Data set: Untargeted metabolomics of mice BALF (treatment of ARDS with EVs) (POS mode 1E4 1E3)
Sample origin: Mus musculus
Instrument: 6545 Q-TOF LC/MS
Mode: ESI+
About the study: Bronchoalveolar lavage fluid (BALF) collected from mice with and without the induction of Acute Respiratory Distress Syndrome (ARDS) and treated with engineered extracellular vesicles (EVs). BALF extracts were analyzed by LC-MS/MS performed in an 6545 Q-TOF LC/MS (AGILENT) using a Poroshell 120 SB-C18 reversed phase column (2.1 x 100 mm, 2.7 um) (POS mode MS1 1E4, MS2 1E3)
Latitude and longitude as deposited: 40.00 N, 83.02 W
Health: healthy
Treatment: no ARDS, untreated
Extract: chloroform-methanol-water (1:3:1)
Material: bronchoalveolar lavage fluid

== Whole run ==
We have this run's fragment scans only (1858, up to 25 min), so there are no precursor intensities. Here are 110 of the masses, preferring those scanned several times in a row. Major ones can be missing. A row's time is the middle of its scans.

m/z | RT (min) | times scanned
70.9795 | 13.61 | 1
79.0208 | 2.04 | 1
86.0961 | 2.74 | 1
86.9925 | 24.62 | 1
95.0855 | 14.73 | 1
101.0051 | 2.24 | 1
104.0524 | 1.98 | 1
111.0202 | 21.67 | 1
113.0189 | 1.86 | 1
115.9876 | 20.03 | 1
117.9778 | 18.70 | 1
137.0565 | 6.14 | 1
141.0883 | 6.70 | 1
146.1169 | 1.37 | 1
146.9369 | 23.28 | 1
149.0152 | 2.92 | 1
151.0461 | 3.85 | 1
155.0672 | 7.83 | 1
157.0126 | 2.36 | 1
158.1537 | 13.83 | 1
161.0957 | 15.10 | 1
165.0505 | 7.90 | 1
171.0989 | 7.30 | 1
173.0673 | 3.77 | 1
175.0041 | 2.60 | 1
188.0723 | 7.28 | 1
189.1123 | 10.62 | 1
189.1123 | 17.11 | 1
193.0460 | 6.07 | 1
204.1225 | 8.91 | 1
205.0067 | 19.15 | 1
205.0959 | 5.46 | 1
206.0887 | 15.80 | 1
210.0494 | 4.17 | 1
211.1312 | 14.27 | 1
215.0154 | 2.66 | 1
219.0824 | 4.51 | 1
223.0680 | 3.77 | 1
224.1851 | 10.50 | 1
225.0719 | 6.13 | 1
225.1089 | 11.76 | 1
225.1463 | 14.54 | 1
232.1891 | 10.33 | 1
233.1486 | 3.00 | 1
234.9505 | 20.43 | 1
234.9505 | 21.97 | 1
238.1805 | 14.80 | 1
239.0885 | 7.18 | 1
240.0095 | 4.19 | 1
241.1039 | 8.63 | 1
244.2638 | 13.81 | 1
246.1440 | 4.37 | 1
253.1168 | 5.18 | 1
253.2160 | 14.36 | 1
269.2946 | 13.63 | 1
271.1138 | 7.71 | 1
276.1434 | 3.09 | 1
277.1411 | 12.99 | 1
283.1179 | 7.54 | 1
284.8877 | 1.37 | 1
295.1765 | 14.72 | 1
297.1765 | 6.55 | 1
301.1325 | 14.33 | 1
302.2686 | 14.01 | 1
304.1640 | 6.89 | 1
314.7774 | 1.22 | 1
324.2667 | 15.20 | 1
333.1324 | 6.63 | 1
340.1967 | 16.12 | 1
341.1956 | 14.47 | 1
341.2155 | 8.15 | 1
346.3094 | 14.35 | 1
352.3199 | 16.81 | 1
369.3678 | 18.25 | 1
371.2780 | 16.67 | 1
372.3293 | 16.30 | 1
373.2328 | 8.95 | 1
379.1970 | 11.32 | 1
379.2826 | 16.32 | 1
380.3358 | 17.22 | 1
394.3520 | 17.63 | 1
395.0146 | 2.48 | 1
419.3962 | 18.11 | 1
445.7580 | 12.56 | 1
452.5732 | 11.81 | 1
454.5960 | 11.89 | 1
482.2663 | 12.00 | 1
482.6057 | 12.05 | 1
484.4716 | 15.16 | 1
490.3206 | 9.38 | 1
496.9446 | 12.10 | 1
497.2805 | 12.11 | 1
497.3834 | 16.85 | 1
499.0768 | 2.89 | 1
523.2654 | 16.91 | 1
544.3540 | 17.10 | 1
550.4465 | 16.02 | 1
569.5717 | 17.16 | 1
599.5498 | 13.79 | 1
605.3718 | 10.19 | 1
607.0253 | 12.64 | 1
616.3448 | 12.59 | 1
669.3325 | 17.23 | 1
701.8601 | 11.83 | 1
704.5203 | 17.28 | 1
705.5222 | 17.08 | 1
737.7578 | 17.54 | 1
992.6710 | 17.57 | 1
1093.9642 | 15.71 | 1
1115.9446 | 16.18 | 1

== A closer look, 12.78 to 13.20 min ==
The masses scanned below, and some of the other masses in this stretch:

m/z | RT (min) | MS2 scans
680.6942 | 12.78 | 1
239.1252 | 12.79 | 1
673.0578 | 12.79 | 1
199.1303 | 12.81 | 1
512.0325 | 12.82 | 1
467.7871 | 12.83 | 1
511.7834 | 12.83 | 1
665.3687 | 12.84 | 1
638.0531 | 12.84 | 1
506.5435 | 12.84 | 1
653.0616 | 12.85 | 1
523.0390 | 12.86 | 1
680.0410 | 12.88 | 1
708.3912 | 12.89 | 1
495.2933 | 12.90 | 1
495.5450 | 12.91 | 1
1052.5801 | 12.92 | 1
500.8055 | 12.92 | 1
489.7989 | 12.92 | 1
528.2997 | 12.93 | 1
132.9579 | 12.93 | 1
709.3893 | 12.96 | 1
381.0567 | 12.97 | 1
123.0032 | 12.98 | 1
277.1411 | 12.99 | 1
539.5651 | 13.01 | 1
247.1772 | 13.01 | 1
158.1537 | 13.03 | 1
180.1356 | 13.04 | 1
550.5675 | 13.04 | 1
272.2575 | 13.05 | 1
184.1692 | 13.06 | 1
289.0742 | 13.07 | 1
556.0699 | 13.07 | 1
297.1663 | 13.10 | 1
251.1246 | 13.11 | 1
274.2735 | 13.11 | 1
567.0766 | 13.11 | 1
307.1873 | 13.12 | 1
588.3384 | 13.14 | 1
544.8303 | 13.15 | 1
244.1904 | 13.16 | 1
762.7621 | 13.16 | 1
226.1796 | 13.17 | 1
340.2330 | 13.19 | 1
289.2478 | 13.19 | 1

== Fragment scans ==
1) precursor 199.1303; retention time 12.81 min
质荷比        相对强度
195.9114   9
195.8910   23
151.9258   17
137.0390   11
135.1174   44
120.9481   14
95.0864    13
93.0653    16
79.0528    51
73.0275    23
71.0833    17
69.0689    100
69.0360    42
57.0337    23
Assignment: No formula scored well. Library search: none.

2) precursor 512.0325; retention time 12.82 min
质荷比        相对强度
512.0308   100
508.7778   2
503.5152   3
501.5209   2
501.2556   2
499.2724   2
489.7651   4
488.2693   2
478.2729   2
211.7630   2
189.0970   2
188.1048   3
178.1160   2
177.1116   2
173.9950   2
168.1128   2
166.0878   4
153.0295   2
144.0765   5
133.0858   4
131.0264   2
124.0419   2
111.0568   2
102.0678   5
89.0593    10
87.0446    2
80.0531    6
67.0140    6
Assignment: No formula scored well. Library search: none.

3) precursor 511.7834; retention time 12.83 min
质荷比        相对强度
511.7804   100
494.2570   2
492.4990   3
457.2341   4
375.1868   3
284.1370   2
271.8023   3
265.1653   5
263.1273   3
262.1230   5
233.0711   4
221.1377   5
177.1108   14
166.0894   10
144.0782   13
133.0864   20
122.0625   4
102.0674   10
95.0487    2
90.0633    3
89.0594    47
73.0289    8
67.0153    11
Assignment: No formula scored well. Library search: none.

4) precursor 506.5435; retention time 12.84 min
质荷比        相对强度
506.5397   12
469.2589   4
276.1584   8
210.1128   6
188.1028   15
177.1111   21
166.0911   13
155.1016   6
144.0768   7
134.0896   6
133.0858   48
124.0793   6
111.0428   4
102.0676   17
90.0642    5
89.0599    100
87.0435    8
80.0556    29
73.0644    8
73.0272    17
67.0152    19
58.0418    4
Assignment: No formula scored well. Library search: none.

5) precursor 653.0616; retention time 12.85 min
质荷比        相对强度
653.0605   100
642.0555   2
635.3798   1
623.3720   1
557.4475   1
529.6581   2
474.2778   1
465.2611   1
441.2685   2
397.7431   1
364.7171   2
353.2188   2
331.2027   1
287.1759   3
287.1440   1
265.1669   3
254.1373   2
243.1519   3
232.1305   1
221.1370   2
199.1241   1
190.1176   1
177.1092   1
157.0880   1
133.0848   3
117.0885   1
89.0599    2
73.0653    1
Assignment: No formula scored well. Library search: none.

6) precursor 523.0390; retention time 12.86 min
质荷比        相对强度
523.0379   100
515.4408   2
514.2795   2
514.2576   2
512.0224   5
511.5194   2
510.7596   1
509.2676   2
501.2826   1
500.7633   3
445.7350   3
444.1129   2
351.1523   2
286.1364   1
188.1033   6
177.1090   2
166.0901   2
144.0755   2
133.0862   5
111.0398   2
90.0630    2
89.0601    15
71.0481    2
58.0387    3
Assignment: No formula scored well. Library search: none.

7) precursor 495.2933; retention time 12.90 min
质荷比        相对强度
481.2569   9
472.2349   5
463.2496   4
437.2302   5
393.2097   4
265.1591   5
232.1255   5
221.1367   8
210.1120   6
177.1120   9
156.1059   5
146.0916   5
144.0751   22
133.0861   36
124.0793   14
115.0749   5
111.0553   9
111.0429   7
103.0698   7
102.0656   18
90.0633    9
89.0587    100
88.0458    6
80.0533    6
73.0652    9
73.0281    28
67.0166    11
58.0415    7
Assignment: No formula scored well. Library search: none.

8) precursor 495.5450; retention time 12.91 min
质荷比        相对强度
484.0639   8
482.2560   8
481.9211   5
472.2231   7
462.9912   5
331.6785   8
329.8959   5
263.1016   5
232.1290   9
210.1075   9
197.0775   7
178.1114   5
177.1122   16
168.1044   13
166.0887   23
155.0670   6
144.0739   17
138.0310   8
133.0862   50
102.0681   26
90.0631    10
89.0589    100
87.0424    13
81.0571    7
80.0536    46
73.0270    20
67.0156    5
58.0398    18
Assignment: No formula scored well. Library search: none.

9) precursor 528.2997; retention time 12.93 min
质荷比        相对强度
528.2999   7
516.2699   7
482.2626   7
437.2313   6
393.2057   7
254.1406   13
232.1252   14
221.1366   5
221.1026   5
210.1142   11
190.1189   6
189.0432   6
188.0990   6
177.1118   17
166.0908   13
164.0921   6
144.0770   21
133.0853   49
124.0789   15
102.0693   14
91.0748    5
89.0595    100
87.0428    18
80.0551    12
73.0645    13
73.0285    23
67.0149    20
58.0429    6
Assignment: No formula scored well. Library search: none.

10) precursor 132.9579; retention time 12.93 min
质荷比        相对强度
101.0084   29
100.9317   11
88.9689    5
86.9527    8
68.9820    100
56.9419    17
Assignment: Reads as inorganic or metal-containing ion.

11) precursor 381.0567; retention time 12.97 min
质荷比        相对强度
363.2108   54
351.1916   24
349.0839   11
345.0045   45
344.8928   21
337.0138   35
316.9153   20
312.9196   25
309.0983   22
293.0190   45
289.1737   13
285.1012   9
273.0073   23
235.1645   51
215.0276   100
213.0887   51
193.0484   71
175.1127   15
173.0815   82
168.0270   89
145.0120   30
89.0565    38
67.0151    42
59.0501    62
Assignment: Formula candidates: C15H13N2O10+, score 0.10. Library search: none.

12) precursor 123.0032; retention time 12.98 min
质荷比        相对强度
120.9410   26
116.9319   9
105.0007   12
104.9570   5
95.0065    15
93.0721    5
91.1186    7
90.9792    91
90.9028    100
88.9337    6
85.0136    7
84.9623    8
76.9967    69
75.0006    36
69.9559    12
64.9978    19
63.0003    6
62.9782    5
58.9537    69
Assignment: Reads as inorganic or metal-containing ion. A better scan would help confirm this.

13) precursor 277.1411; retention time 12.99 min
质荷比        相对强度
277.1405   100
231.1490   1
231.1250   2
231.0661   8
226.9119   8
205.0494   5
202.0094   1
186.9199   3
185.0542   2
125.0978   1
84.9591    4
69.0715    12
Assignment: The ion is C14H22NaO4+. Another ion of the same compound would help confirm this.

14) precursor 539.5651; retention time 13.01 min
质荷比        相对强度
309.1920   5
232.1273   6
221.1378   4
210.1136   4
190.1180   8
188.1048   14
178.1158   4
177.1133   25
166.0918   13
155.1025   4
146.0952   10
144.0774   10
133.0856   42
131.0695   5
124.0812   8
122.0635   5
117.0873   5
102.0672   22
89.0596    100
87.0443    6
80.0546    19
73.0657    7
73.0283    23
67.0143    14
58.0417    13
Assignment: No formula scored well. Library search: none.

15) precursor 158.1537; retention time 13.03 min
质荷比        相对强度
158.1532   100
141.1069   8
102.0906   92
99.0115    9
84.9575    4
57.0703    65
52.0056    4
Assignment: Likely formula C9H19NO ([M+H]+, ion C9H20NO+).
Peaks:
  57.0703: C4H9+ (C5H11NO lost)
  102.0906: C5H12NO+ (C4H8 lost)
  158.1532: C9H20NO+ precursor

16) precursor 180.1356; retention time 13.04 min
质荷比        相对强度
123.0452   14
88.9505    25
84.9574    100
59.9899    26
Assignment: Appears at about the same time as scan 15, and together they fit one molecule, C9H19NO, as [M+H]+ there and [M+Na]+ here. That would make the ion C9H19NNaO+.

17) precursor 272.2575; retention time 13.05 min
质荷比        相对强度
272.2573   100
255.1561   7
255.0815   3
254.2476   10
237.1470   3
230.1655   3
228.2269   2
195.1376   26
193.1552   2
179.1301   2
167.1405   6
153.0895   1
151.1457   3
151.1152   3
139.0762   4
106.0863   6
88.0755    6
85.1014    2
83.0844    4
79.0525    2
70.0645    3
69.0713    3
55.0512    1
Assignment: Likely formula C16H33NO2 ([M+H]+, ion C16H34NO2+).

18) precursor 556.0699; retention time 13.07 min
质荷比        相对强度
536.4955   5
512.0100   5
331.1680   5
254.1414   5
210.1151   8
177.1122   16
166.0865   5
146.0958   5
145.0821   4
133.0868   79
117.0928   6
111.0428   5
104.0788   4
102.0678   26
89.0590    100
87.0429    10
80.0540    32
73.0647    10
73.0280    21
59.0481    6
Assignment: No formula scored well. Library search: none.

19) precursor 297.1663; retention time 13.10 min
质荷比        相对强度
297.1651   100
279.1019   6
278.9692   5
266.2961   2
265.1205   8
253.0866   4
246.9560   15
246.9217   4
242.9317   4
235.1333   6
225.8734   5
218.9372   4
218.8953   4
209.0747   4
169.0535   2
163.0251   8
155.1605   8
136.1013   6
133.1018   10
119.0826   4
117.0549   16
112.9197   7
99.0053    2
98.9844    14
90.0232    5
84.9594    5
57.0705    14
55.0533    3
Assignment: No formula scored well. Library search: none.

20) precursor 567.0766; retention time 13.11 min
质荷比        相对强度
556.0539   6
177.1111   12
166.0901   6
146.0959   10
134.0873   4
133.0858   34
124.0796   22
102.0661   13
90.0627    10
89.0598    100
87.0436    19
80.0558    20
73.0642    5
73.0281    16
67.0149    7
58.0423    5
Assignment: No formula scored well. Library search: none.

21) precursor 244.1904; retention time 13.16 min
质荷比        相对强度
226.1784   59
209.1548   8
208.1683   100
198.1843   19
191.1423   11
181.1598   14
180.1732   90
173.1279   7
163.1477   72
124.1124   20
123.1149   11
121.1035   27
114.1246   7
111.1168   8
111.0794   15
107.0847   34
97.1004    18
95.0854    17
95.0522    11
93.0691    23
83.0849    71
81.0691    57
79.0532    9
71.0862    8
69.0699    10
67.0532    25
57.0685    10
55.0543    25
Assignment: Level 3: related to the [M+H]+ ion of Brassylic acid, O=C(O)CCCCCCCCCCCC(=O)O, with +HN -O (-0.9840 Da). Likely C13H25NO3, observed as [M+H]+. Most simply O replaced by NH (such as acid to amide), position undetermined. The link is tentative.
Peaks:
  55.0543: C4H7+ (C9H19NO3 lost)
  57.0685: C4H9+ (C9H17NO3 lost)
  67.0532: C5H7+ (C8H19NO3 lost)
  69.0699: C5H9+ (C8H17NO3 lost)
  71.0862: C5H11+ (C8H15NO3 lost)
  79.0532: C6H7+
  81.0691: C6H9+ (C7H17NO3 lost)
  83.0849: C6H11+ (C7H15NO3 lost)
  93.0691: C7H9+
  95.0854: C7H11+ (C6H15NO3 lost)
  97.1004: C7H13+ (C6H13NO3 lost)
  107.0847: C8H11+
  111.0794: C7H11O+ (C6H15NO2 lost)
  124.1124: C8H14N+ (C5H12O3 lost)
  163.1477: C12H19+
  180.1732: C12H22N+ (CH2O2 + H2O lost)
  191.1423: C13H19O+ (2 H2O + NH3 lost)
  198.1843: C12H24NO+ (CH2O2 lost)
  208.1683: C13H22NO+ (2 H2O lost)
  226.1784: C13H24NO2+ (H2O lost)

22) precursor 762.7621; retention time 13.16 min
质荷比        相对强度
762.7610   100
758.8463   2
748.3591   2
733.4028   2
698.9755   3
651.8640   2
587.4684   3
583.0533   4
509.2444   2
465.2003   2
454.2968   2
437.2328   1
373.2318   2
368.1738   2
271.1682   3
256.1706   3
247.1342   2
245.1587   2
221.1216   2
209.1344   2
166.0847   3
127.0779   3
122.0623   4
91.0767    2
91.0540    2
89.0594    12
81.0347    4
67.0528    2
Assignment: No formula scored well. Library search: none.

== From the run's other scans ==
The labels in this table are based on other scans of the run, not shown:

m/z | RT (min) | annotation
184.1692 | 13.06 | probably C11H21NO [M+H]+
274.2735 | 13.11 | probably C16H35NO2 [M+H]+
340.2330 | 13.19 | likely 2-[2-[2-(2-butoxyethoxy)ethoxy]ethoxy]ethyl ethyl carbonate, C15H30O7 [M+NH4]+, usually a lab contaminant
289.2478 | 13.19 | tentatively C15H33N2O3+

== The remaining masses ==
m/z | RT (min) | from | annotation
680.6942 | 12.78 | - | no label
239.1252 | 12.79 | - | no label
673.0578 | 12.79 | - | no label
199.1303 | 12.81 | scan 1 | no label
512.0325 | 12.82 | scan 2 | no label
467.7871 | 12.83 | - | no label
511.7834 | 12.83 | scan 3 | no label
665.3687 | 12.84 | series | likely an ethoxylated polymer, one of a series 44.026 Da apart in neutral mass
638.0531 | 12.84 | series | likely an ethoxylated polymer, one of a series 44.026 Da apart in neutral mass
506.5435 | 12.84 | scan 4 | no label
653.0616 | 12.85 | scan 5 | no label
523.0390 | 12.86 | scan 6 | no label
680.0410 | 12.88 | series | likely an ethoxylated polymer, one of a series 44.026 Da apart in neutral mass
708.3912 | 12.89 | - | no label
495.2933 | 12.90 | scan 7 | no label
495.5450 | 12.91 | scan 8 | no label
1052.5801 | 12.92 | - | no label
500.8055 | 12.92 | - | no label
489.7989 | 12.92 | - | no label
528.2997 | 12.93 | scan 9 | no label
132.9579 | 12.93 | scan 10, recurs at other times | probably an inorganic or metal-containing ion (perhaps background, or a peak's tail)
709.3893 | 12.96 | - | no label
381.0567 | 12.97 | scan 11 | no label
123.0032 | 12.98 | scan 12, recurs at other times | probably an inorganic or metal-containing ion (perhaps background, or a peak's tail)
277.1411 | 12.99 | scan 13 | probably C14H22NaO4+
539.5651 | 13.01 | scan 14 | no label
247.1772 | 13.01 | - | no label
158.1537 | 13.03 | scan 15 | probably C9H19NO [M+H]+
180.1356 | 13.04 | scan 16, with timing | probably [M+Na]+ of the molecule that gives 158.1537 (C9H19NO)
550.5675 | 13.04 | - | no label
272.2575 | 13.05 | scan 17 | probably C16H33NO2 [M+H]+
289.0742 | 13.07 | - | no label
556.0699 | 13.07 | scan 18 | no label
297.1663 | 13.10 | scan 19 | no label
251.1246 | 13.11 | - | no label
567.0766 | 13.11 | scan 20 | no label
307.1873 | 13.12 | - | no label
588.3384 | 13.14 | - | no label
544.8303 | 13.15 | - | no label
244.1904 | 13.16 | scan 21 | probably C13H25NO3 [M+H]+
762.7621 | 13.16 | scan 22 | no label
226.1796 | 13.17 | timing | probably [M+H-H2O]+ of the molecule that gives 244.1904 (C13H25NO3)

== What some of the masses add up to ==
- At 13.03 min, 2 masses probably come from one molecule, C9H19NO: 158.1537 [M+H]+ and 180.1356 [M+Na]+.
- At 13.16 min, 2 masses probably come from one molecule, C13H25NO3: 244.1904 [M+H]+ and 226.1796 [M+H-H2O]+.